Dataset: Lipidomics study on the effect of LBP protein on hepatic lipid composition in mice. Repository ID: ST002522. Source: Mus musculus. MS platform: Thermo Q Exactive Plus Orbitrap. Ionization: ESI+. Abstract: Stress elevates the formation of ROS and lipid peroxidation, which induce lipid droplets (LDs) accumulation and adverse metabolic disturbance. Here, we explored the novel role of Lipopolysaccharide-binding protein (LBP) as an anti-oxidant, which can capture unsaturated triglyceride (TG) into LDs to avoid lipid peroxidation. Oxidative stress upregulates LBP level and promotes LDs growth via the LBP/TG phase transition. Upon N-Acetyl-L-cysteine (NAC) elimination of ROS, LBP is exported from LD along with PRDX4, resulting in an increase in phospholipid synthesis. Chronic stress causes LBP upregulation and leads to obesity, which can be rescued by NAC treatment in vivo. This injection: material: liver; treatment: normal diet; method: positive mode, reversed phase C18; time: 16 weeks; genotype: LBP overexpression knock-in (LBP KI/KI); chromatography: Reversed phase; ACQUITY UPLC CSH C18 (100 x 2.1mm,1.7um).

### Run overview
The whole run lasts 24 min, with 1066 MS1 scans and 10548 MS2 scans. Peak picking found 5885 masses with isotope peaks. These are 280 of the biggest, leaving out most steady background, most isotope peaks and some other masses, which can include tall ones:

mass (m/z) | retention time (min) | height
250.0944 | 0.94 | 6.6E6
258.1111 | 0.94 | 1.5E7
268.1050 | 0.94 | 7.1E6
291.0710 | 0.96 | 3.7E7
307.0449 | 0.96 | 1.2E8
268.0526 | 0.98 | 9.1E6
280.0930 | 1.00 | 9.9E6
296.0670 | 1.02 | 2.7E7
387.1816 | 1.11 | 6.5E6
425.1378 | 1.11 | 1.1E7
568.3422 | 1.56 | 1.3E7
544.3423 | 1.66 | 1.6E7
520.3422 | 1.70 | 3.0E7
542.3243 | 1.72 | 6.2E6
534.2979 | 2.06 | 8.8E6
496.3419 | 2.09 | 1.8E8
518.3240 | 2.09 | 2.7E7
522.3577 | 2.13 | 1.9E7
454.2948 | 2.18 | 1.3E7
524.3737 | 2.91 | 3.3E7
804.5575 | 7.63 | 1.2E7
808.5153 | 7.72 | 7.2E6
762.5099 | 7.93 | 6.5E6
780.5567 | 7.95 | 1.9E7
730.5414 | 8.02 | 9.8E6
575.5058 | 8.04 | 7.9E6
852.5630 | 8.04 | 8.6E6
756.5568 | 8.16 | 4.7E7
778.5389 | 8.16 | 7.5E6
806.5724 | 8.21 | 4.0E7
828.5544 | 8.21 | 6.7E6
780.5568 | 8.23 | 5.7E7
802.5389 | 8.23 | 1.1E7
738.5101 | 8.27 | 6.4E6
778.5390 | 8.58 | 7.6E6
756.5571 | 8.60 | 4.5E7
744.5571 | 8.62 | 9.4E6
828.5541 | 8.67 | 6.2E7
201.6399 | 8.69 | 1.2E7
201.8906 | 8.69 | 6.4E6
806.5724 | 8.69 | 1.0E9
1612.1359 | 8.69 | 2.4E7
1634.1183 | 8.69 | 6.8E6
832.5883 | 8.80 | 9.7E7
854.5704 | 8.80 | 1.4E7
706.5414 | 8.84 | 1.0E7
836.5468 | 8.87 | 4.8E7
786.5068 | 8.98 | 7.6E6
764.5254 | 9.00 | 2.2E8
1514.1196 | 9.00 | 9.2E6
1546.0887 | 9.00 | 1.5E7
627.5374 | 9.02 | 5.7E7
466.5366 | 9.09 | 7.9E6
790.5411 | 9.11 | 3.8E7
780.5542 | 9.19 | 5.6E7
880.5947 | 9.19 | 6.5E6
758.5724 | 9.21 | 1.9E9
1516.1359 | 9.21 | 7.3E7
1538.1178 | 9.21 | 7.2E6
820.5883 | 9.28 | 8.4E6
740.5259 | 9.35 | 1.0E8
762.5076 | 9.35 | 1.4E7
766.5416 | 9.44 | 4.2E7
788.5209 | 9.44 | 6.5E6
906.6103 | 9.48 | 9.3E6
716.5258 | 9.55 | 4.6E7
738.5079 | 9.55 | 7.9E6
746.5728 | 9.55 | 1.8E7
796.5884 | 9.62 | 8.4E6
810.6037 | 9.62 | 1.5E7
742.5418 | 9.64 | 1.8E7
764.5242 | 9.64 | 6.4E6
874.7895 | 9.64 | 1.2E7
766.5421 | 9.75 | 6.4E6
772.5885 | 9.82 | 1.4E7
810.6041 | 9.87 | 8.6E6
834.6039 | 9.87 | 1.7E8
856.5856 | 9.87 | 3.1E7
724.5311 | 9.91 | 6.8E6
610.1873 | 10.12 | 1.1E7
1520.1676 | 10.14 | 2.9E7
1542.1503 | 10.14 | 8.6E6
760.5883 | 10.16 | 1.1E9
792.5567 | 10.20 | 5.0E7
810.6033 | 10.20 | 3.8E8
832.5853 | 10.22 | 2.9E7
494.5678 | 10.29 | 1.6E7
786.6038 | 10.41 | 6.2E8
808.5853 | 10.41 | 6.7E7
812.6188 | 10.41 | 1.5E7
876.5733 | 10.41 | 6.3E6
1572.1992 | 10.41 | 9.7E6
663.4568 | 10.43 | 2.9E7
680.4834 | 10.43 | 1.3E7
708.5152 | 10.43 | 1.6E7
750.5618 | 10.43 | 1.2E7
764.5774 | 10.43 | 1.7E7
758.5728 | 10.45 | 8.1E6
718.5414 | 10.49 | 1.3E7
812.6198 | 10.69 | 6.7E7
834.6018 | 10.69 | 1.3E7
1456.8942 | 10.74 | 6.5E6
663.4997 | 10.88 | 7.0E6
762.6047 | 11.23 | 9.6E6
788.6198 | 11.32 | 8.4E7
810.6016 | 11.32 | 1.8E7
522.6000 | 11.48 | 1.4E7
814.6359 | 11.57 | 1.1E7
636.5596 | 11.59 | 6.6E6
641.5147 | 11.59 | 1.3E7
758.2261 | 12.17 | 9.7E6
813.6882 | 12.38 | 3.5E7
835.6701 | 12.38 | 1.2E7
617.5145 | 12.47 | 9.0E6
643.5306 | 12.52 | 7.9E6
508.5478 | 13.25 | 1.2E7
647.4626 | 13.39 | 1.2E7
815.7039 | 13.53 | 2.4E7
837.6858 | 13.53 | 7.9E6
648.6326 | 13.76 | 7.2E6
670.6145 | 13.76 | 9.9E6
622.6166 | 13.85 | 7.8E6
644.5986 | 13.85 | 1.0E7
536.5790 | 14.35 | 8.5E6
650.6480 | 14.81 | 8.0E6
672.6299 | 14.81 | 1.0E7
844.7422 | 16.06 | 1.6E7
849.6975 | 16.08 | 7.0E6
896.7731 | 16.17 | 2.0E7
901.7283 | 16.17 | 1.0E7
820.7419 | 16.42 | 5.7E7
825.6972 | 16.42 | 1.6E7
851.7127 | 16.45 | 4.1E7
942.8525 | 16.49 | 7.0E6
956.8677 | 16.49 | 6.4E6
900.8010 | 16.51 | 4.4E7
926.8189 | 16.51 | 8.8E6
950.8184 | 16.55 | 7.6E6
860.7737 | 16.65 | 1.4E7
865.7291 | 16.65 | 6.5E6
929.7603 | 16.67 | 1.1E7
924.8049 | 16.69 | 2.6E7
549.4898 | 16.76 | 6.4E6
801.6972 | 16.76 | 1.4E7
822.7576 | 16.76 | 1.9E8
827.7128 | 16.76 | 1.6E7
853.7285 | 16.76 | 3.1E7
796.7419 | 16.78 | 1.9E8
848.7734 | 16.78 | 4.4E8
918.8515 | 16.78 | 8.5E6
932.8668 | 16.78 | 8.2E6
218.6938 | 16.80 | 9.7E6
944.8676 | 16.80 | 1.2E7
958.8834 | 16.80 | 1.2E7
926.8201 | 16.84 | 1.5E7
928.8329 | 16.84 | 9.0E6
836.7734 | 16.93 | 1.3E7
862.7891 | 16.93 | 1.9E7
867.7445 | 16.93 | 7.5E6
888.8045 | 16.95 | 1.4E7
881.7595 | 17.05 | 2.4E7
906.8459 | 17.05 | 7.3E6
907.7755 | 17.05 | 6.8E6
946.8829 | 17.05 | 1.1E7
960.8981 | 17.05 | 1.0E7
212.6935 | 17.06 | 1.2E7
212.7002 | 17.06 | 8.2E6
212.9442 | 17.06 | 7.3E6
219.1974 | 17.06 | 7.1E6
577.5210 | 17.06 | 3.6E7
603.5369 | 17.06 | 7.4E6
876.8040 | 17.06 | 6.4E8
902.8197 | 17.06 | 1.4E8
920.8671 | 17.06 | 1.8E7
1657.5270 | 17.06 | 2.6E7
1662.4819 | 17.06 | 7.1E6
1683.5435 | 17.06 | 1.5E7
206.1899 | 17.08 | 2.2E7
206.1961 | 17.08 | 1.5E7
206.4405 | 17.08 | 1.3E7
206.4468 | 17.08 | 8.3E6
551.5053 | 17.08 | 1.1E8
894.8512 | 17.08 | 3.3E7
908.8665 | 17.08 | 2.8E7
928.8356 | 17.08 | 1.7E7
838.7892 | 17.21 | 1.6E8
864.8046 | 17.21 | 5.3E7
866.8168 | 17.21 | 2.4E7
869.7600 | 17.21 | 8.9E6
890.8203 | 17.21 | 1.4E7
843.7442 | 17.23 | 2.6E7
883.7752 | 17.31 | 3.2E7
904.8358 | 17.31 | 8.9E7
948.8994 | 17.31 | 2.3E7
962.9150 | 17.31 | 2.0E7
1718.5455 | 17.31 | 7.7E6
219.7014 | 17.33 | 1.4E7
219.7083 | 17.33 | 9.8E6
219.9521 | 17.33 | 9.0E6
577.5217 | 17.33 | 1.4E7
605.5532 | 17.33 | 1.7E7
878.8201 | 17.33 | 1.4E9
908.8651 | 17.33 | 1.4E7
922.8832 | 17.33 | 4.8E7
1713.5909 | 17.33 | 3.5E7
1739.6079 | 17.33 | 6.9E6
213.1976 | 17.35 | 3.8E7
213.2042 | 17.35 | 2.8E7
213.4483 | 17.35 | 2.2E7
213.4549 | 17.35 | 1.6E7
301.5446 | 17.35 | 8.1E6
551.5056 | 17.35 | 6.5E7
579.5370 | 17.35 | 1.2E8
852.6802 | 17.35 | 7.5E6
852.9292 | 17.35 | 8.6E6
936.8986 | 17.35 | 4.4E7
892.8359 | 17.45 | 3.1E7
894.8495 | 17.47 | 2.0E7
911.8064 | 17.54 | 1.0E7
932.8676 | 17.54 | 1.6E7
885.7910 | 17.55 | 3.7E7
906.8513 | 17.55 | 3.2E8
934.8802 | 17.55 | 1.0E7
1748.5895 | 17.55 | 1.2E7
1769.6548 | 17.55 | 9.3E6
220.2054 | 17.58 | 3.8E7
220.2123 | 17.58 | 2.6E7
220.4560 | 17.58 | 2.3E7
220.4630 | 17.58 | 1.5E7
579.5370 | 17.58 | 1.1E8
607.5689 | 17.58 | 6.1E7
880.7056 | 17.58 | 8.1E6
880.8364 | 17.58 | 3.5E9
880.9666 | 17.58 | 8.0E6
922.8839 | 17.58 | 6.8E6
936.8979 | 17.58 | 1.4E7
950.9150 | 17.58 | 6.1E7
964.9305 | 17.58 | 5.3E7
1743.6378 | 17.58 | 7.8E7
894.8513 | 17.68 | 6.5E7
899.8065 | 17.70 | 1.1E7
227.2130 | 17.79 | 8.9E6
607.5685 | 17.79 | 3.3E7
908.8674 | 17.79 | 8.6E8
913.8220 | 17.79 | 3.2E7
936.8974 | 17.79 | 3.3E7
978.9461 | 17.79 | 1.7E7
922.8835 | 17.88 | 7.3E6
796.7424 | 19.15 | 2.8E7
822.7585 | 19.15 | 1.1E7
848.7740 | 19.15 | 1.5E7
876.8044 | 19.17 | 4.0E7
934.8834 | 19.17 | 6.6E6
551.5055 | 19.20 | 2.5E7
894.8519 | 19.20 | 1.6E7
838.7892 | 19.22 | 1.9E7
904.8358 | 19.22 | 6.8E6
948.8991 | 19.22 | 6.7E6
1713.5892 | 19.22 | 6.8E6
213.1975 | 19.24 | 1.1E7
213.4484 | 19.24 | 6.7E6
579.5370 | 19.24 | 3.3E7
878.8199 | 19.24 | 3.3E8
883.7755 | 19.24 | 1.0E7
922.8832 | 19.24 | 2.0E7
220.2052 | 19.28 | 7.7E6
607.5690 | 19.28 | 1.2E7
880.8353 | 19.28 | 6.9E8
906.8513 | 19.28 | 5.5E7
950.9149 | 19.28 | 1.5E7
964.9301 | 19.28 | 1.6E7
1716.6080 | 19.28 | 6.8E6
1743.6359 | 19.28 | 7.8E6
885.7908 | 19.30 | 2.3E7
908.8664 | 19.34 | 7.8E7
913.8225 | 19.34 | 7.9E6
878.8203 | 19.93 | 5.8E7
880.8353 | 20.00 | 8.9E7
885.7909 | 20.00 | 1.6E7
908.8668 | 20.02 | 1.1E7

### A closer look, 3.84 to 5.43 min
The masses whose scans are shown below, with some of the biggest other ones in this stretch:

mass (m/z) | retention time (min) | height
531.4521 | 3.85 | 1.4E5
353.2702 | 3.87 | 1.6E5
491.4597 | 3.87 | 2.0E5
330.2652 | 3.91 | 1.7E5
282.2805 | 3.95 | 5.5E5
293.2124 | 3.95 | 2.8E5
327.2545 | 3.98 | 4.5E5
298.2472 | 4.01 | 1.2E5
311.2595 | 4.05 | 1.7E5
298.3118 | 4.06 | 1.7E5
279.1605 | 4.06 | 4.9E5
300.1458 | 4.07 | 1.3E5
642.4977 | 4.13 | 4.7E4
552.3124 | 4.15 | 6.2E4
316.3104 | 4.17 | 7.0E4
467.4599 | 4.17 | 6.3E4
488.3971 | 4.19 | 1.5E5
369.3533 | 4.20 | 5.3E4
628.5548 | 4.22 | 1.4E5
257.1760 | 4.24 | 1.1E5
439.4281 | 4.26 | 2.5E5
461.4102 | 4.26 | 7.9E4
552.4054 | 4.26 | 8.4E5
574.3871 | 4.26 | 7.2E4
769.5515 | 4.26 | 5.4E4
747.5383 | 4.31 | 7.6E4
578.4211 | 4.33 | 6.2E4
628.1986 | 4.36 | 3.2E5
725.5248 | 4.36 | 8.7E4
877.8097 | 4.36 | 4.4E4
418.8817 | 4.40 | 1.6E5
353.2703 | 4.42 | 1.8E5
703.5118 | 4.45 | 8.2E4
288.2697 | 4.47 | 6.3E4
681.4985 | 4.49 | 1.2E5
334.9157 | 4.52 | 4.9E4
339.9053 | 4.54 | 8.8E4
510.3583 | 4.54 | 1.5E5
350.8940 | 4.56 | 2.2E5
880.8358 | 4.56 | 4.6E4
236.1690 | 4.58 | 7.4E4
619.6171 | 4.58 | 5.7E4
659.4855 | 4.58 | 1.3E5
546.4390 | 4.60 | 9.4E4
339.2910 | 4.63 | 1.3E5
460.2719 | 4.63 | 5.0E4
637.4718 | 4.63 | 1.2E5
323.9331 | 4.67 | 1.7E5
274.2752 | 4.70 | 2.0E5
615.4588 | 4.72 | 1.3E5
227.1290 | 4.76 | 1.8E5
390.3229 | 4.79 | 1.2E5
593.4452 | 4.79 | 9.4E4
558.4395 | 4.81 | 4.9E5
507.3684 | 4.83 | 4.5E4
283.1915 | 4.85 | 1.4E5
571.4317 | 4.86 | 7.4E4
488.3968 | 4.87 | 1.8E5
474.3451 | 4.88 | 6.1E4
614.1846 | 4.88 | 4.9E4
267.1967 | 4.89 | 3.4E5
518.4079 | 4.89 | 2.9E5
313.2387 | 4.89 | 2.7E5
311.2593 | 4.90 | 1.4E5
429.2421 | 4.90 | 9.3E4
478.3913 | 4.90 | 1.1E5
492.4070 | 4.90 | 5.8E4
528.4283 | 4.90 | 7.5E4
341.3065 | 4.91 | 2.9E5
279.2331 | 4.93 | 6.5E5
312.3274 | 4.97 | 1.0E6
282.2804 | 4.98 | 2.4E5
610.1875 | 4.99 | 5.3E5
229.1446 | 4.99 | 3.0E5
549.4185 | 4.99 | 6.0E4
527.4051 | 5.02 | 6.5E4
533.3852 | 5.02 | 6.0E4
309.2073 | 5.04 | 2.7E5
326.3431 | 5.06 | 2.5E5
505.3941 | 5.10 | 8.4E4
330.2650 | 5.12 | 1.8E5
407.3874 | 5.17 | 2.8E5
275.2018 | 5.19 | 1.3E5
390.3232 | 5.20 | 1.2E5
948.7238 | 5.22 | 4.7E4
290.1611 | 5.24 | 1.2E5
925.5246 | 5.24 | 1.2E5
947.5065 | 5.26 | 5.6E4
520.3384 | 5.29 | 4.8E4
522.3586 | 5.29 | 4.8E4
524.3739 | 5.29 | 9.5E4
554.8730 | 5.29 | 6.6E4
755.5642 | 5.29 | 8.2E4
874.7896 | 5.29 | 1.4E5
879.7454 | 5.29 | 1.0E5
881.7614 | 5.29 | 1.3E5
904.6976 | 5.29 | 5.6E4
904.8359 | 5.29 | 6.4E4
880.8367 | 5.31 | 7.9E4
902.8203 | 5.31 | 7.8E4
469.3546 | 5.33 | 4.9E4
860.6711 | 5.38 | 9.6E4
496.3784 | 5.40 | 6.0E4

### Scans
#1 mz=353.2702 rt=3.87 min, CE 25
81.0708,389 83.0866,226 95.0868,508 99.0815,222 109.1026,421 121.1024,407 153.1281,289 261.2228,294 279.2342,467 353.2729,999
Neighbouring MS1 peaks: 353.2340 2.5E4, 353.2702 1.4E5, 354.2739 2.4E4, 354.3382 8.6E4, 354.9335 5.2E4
A weak lead: MG 18:3, C21H36O4, [M+H]+.
Peaks:
81.0708 C6H9+
83.0866 C6H11+
95.0868 C7H11+
99.0815 C6H11O+
109.1026 C8H13+
121.1024 C9H13+
153.1281 C10H17O+
261.2228 C18H29O+ (loss of C3H8O3)
279.2342 C18H31O2+ (loss of C3H6O2)
353.2729 C21H37O4+ (precursor)

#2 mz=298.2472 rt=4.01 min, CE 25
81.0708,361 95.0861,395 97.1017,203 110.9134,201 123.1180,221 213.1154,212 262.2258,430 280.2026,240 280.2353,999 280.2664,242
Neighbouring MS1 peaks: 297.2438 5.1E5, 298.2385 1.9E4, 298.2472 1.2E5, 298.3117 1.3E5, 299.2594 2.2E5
The ion is C18H33O3+. The selected precursor is its M+1 isotope peak. The spectrum may be mixed.

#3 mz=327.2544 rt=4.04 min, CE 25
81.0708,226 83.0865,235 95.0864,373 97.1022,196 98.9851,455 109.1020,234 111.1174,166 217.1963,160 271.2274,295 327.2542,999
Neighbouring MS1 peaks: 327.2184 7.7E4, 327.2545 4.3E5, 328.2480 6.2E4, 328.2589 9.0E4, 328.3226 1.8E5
The ion is C19H35O4+. A better scan would help confirm this.
Peaks:
81.0708 C6H9+
83.0865 C6H11+
95.0864 C7H11+
97.1022 C7H13+
109.1020 C8H13+
111.1174 C8H15+
217.1963 C16H25+
327.2542 C19H35O4+ (precursor)

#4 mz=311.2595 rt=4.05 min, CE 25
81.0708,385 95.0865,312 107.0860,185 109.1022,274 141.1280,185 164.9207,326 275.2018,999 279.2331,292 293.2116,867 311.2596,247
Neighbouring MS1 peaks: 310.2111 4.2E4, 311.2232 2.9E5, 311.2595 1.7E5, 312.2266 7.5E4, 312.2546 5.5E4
Tentative composition C19H35O3+. The call may need more than this one scan. The spectrum may be mixed.
Peaks:
81.0708 C6H9+
95.0865 C7H11+
107.0860 C8H11+
109.1022 C8H13+
141.1280 C9H17O+ (loss of C10H18O2)
279.2331 C18H31O2+ (loss of CH4O)
311.2596 C19H35O3+ (precursor)

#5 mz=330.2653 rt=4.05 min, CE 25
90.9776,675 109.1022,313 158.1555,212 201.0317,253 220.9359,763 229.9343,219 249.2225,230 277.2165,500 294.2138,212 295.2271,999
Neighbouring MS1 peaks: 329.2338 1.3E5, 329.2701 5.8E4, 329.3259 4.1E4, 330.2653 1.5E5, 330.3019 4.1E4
The ion is C18H36NO4+. The spectrum may be mixed.

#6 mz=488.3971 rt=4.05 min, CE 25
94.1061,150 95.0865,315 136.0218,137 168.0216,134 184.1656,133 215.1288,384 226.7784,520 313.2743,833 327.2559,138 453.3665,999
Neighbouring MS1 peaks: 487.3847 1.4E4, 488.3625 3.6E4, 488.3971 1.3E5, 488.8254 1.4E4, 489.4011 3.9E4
The ion is C27H54NO6+. A better scan would help confirm this.

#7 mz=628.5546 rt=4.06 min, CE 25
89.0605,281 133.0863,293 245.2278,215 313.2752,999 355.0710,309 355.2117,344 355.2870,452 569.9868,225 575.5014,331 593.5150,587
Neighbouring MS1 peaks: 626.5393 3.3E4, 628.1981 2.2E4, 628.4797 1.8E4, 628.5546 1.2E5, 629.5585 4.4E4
Ion C37H74NO6+, likely [M+NH4]+ of C37H70O6; structure open. Class: Glycerolipids. A better scan would help confirm this.
Peaks:
245.2278 C18H29+
313.2752 C19H37O3+
355.2870 C21H39O4+

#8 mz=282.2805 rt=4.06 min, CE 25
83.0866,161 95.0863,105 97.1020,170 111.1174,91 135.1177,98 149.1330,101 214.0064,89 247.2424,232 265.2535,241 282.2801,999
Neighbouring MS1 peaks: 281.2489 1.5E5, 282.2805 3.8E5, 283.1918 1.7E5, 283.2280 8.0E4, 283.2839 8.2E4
The ion is C18H36NO+. Class: Fatty Acyls.
Peaks:
83.0866 C6H11+ (loss of C12H25NO)
95.0863 C7H11+ (loss of C11H25NO)
97.1020 C7H13+ (loss of C11H23NO)
111.1174 C8H15+ (loss of C10H21NO)
135.1177 C10H15+
149.1330 C11H17+
282.2801 C18H36NO+ (precursor)

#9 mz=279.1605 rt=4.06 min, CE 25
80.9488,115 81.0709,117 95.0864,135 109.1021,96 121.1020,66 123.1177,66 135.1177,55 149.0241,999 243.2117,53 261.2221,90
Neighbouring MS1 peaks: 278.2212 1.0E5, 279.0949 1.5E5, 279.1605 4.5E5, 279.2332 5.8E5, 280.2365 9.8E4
Ion C16H23O4+, likely [M+H]+ of C16H22O4; structure open. Class: Benzene and substituted derivatives. The spectrum may be mixed.
Peaks:
81.0709 C6H9+ (loss of C10H14O4)
95.0864 C7H11+ (loss of C9H12O4)
109.1021 C8H13+ (loss of C8H10O4)
121.1020 C9H13+ (loss of C7H10O4)
123.1177 C9H15+ (loss of C7H8O4)
135.1177 C10H15+ (loss of C6H8O4)
149.0241 C8H5O3+ (loss of C8H18O)

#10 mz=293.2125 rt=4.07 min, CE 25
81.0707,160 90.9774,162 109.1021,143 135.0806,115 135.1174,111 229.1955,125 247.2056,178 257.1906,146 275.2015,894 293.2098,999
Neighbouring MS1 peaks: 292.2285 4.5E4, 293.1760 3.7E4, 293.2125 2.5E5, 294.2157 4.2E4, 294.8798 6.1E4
Low-mass fragments fit 135.1174 C10H15+, 109.1021 C8H13+, 81.0707 C6H9+.

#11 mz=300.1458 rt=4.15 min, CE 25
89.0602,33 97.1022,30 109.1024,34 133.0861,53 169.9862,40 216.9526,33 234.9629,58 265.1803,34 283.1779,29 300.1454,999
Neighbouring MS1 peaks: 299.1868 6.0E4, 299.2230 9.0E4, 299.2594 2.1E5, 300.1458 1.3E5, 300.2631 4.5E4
Tentative composition C14H22NO6+. The call may need more than this one scan. The spectrum may be mixed.
Peaks:
89.0602 C4H9O2+
97.1022 C7H13+
109.1024 C8H13+ (loss of C6H9NO6)
133.0861 C6H13O3+ (loss of C8H9NO3)
300.1454 C14H22NO6+ (precursor)

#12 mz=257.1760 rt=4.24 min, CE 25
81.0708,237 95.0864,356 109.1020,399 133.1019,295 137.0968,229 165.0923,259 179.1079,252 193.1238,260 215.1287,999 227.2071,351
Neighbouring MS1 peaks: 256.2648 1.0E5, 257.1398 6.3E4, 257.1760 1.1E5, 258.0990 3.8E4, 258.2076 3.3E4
Ion C14H25O4+, likely [M+H]+ of C14H24O4; structure open. The spectrum may be mixed.
Peaks:
81.0708 C6H9+ (loss of C8H16O4)
95.0864 C7H11+ (loss of C7H14O4)
109.1020 C8H13+ (loss of C6H12O4)
133.1019 C10H13+
137.0968 C9H13O+ (loss of C5H12O3)
179.1079 C11H15O2+
193.1238 C12H17O2+
215.1287 C11H19O4+ (loss of C3H6)

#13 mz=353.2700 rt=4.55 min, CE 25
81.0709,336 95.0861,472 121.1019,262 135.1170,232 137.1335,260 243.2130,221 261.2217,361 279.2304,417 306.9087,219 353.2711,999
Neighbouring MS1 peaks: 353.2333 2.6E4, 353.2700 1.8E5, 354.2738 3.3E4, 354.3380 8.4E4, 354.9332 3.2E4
Tentative composition C21H37O4+. A better scan would help confirm this.
Peaks:
81.0709 C6H9+
95.0861 C7H11+
121.1019 C9H13+
135.1170 C10H15+
137.1335 C10H17+
243.2130 C18H27+
353.2711 C21H37O4+ (precursor)

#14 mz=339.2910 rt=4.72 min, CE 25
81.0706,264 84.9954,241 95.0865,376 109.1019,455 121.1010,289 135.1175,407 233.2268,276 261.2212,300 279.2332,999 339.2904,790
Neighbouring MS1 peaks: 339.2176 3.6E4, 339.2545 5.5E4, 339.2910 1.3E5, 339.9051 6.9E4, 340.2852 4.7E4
A weak lead: MG 18:1, C21H40O4, [M+H-H2O]+. The spectrum may be mixed.
Peaks:
81.0706 C6H9+
95.0865 C7H11+
109.1019 C8H13+
135.1175 C10H15+
279.2332 C18H31O2+ (loss of C3H8O)
339.2904 C21H39O3+ (precursor)

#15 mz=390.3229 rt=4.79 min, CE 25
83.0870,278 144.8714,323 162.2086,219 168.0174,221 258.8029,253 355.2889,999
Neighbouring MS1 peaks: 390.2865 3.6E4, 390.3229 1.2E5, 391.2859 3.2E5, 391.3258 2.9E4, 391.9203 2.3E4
Tentative composition C21H44NO5+.

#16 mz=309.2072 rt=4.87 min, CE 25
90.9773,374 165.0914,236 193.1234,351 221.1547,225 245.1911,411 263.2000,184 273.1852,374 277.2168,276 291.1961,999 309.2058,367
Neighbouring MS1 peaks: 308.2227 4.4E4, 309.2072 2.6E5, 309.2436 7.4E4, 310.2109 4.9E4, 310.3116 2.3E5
The ion is C18H29O4+.

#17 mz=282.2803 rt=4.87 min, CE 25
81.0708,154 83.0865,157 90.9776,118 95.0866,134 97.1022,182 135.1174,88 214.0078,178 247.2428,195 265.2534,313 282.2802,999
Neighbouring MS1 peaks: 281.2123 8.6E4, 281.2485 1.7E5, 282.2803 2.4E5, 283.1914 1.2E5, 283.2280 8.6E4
The ion is C18H36NO+. Class: Fatty Acyls.
Peaks:
81.0708 C6H9+
83.0865 C6H11+ (loss of C12H25NO)
95.0866 C7H11+ (loss of C11H25NO)
97.1022 C7H13+ (loss of C11H23NO)
135.1174 C10H15+
282.2802 C18H36NO+ (precursor)

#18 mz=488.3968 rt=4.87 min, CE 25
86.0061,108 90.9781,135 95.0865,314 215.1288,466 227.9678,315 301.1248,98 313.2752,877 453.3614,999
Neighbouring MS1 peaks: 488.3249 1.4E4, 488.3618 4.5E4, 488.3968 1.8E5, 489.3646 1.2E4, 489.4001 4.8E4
Tentative composition C27H54NO6+.
Peaks:
95.0865 C7H11+
215.1288 C11H19O4+
313.2752 C19H37O3+ (loss of C8H17NO3)
453.3614 C27H49O5+ (loss of H2O + NH3)

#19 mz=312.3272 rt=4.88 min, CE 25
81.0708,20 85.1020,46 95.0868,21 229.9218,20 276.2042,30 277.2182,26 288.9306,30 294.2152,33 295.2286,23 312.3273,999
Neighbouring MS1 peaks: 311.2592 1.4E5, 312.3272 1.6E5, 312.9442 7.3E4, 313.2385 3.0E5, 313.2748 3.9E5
Tentative composition C20H42NO+. The spectrum may be mixed.

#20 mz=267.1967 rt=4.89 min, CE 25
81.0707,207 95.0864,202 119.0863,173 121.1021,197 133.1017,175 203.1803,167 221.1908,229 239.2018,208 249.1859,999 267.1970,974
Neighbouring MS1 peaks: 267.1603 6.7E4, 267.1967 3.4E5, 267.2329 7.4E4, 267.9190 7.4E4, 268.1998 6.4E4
The ion is C16H27O3+.
Peaks:
81.0707 C6H9+ (loss of C10H18O3)
95.0864 C7H11+ (loss of C9H16O3)
119.0863 C9H11+ (loss of C7H16O3)
121.1021 C9H13+ (loss of C7H14O3)
133.1017 C10H13+ (loss of C6H14O3)
203.1803 C15H23+ (loss of CH2O2 + H2O)
221.1908 C15H25O+ (loss of CH2O2)
239.2018 C15H27O2+ (loss of CO)
267.1970 C16H27O3+ (precursor)

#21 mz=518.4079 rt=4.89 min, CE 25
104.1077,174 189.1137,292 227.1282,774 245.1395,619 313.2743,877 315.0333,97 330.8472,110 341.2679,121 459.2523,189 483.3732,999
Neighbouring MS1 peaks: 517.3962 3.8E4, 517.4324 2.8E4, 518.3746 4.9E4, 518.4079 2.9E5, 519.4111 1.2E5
Tentative composition C28H56NO7+.
Peaks:
189.1137 C9H17O4+
245.1395 C12H21O5+
483.3732 C28H51O6+ (loss of H2O + NH3)

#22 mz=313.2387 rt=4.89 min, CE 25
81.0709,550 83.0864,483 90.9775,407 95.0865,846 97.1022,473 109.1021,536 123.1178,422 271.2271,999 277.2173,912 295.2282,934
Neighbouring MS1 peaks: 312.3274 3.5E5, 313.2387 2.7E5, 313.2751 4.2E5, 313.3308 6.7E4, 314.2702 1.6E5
The ion is C18H33O4+. The spectrum may be mixed.
Peaks:
81.0709 C6H9+
83.0864 C6H11+
95.0865 C7H11+
97.1022 C7H13+
109.1021 C8H13+
123.1178 C9H15+ (loss of C9H18O4)
295.2282 C18H31O3+ (loss of H2O)

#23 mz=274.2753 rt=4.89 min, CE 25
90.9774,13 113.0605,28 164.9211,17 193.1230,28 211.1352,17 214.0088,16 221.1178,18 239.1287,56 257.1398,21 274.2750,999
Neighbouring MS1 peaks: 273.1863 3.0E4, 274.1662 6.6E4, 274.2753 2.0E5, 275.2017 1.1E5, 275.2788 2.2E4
Tentative composition C16H36NO2+.

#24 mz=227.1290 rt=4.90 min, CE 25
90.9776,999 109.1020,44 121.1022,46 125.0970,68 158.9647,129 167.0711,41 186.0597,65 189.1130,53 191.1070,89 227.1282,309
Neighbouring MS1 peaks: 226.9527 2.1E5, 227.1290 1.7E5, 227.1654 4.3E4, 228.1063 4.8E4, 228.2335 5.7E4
Tentative composition C12H19O4+. Much of the strong signal is not assigned to this ion. The spectrum may be mixed.

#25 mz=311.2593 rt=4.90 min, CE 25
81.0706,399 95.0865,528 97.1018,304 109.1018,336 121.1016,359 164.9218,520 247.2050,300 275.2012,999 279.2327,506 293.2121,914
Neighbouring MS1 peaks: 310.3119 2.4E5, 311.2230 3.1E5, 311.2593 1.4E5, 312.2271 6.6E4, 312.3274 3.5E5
The ion is C19H35O3+. A better scan would help confirm this. The spectrum may be mixed.
Peaks:
81.0706 C6H9+
95.0865 C7H11+
97.1018 C7H13+
109.1018 C8H13+
121.1016 C9H13+ (loss of C10H22O3)

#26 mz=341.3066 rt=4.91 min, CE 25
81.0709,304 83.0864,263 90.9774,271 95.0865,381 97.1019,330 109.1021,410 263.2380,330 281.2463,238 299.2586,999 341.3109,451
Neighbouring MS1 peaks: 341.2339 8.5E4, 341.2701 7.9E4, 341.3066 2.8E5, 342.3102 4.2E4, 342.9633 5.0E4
Ion C21H41O3+, likely [M+H]+ of C21H40O3; structure open.
Peaks:
81.0709 C6H9+
83.0864 C6H11+
95.0865 C7H11+
97.1019 C7H13+
109.1021 C8H13+
341.3109 C21H41O3+ (precursor)

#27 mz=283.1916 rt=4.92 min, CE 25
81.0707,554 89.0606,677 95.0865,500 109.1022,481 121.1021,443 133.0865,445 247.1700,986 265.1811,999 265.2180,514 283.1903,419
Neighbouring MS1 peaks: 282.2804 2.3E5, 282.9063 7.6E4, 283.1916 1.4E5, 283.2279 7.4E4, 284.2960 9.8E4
Ion C16H27O4+, likely [M+H]+ of C16H26O4; structure open. The spectrum may be mixed.
Peaks:
81.0707 C6H9+
95.0865 C7H11+ (loss of C9H16O4)
109.1022 C8H13+ (loss of C8H14O4)
121.1021 C9H13+ (loss of C7H14O4)
265.1811 C16H25O3+ (loss of H2O)
283.1903 C16H27O4+ (precursor)

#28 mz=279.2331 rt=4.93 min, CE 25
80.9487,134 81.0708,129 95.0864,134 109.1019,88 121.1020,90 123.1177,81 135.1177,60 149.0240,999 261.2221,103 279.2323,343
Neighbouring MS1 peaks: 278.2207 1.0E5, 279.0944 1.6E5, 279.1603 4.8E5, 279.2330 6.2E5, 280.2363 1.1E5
The ion is C18H31O2+. May be an in-source fragment. The spectrum may be mixed.

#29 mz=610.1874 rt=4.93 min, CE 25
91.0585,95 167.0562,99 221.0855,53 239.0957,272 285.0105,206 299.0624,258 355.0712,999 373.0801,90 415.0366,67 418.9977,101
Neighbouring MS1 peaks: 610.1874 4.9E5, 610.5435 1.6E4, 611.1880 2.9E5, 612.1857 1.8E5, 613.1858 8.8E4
Reads as siloxane background ion.

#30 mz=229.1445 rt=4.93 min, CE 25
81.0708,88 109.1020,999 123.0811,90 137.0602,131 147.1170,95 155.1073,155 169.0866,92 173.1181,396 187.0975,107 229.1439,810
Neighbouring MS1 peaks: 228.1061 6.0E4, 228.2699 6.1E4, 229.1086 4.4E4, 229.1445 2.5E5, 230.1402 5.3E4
Tentative composition C12H21O4+. May be an in-source fragment.
Peaks:
81.0708 C6H9+ (loss of C6H12O4)
109.1020 C8H13+ (loss of C4H8O4)
123.0811 C8H11O+ (loss of C4H10O3)
155.1073 C9H15O2+ (loss of C3H6O2)
169.0866 C9H13O3+ (loss of C3H8O)
173.1181 C9H17O3+ (loss of C3H4O)
187.0975 C9H15O4+ (loss of C3H6)
229.1439 C12H21O4+ (precursor)

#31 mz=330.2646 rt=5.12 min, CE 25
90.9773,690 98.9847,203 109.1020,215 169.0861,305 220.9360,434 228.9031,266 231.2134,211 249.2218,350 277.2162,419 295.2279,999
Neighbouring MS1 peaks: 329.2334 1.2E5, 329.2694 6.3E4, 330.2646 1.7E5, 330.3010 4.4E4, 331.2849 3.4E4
Tentative composition C18H36NO4+. The spectrum may be mixed.

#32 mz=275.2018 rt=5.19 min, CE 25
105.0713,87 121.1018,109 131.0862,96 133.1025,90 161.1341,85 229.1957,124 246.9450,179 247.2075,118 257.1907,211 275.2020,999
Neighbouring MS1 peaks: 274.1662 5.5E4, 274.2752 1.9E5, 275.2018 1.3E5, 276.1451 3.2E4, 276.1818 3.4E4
The ion is C18H27O2+.

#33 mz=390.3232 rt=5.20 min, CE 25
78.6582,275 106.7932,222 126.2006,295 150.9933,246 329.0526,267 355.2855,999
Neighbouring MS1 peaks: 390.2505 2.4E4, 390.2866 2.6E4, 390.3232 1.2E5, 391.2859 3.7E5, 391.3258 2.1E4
Tentative composition C21H44NO5+. Much of the strong signal is not assigned to this ion.

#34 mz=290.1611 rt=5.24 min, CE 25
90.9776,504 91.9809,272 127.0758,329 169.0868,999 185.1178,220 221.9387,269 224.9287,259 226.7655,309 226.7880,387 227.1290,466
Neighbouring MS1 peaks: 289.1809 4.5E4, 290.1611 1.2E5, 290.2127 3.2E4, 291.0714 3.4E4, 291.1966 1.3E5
Tentative composition C13H24NO6+. The spectrum may be mixed.

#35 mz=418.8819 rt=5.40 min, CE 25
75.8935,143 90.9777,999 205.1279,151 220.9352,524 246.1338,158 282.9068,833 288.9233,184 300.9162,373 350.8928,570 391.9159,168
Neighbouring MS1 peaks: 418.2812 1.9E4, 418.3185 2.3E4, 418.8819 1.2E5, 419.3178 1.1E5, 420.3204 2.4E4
Reads as inorganic or metal-containing ion.

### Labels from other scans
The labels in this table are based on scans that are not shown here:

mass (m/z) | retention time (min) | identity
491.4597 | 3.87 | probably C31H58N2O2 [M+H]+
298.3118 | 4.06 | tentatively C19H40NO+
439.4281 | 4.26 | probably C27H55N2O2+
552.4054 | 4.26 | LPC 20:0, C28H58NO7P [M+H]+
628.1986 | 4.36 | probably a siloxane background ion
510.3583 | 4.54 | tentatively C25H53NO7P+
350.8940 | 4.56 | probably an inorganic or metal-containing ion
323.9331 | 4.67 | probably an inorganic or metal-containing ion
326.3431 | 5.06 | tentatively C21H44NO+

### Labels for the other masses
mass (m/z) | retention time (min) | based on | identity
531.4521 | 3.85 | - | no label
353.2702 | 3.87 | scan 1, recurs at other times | tentatively MG 18:3, C21H36O4 [M+H]+ (perhaps background, or a peak's tail)
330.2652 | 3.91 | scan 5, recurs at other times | probably C18H36NO4+ (the spectrum may be mixed) (perhaps background, or a peak's tail)
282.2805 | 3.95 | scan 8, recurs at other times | C18H36NO+ (perhaps background, or a peak's tail)
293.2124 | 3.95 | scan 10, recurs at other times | no label (perhaps background, or a peak's tail)
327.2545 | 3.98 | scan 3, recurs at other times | probably C19H35O4+ (perhaps background, or a peak's tail)
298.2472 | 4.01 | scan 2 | perhaps an isotope peak of C18H33O3+
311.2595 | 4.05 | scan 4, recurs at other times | tentatively C19H35O3+ (the spectrum may be mixed) (perhaps background, or a peak's tail)
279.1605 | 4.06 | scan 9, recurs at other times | probably C16H22O4 [M+H]+ (the spectrum may be mixed) (perhaps background, or a peak's tail)
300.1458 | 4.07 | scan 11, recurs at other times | tentatively C14H22NO6+ (the spectrum may be mixed) (perhaps background, or a peak's tail)
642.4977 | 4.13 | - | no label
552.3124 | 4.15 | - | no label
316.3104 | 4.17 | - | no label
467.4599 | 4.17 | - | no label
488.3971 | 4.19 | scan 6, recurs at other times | probably C27H54NO6+ (perhaps background, or a peak's tail)
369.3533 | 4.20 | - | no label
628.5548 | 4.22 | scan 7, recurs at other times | probably C37H70O6 [M+NH4]+ (perhaps background, or a peak's tail)
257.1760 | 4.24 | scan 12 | probably C14H24O4 [M+H]+ (the spectrum may be mixed)
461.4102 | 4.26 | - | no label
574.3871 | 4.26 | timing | probably [M+Na]+ of the molecule that gives 552.4054 (LPC 20:0)
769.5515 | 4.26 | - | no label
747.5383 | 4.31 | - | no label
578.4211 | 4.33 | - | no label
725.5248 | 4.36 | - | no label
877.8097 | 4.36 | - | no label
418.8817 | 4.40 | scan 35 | probably an inorganic or metal-containing ion
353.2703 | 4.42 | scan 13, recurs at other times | tentatively C21H37O4+ (perhaps background, or a peak's tail)
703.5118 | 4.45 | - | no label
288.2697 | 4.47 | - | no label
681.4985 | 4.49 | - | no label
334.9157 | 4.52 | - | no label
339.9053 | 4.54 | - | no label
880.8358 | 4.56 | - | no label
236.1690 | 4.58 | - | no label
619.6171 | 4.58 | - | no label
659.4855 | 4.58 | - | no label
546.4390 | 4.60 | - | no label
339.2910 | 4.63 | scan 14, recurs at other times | tentatively MG 18:1, C21H40O4 [M+H-H2O]+ (the spectrum may be mixed) (perhaps background, or a peak's tail)
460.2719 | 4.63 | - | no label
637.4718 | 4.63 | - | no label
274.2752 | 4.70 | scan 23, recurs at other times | tentatively C16H36NO2+ (perhaps background, or a peak's tail)
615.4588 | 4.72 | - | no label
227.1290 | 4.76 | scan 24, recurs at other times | tentatively C12H19O4+ (the spectrum may be mixed) (perhaps background, or a peak's tail)
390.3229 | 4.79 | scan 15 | tentatively C21H44NO5+
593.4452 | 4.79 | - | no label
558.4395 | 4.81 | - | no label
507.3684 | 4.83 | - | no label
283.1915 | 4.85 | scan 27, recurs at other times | probably C16H26O4 [M+H]+ (the spectrum may be mixed) (perhaps background, or a peak's tail)
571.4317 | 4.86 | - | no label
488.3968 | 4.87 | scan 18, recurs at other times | tentatively C27H54NO6+ (perhaps background, or a peak's tail)
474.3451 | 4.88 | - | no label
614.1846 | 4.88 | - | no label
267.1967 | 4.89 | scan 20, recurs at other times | C16H27O3+ (perhaps background, or a peak's tail)
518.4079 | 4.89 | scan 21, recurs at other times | tentatively C28H56NO7+ (perhaps background, or a peak's tail)
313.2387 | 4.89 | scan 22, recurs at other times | C18H33O4+ (the spectrum may be mixed) (perhaps background, or a peak's tail)
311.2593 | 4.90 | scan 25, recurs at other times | probably C19H35O3+ (the spectrum may be mixed) (perhaps background, or a peak's tail)
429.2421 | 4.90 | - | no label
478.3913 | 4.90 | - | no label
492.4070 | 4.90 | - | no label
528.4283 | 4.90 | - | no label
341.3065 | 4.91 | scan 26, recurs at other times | probably C21H40O3 [M+H]+ (perhaps background, or a peak's tail)
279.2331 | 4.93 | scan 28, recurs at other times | probably C18H31O2+ (the spectrum may be mixed) (perhaps background, or a peak's tail)
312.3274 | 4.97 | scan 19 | tentatively C20H42NO+ (the spectrum may be mixed)
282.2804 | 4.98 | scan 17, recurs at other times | C18H36NO+ (perhaps background, or a peak's tail)
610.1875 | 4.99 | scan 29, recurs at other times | probably a siloxane background ion (perhaps background, or a peak's tail)
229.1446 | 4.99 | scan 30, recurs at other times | tentatively C12H21O4+ (perhaps background, or a peak's tail)
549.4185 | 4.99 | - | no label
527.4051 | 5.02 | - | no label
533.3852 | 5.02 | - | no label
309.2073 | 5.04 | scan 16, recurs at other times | probably C18H29O4+ (perhaps background, or a peak's tail)
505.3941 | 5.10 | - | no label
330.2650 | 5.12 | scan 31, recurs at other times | tentatively C18H36NO4+ (the spectrum may be mixed) (perhaps background, or a peak's tail)
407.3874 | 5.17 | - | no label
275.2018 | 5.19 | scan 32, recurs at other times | probably C18H27O2+ (perhaps background, or a peak's tail)
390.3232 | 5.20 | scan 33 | tentatively C21H44NO5+ (the spectrum may be mixed)
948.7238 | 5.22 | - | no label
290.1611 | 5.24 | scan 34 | tentatively C13H24NO6+ (the spectrum may be mixed)
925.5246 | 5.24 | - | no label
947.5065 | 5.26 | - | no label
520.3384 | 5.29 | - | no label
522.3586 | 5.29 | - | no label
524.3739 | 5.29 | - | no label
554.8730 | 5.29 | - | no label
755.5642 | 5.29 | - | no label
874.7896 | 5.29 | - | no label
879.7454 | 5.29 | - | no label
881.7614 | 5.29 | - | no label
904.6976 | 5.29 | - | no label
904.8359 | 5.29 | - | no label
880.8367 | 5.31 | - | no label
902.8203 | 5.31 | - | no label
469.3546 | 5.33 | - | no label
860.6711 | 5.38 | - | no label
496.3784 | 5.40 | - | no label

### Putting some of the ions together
- At 4.26 min, 2 masses probably come from one molecule, LPC 20:0 (C28H58NO7P): 552.4054 [M+H]+ and 574.3871 [M+Na]+.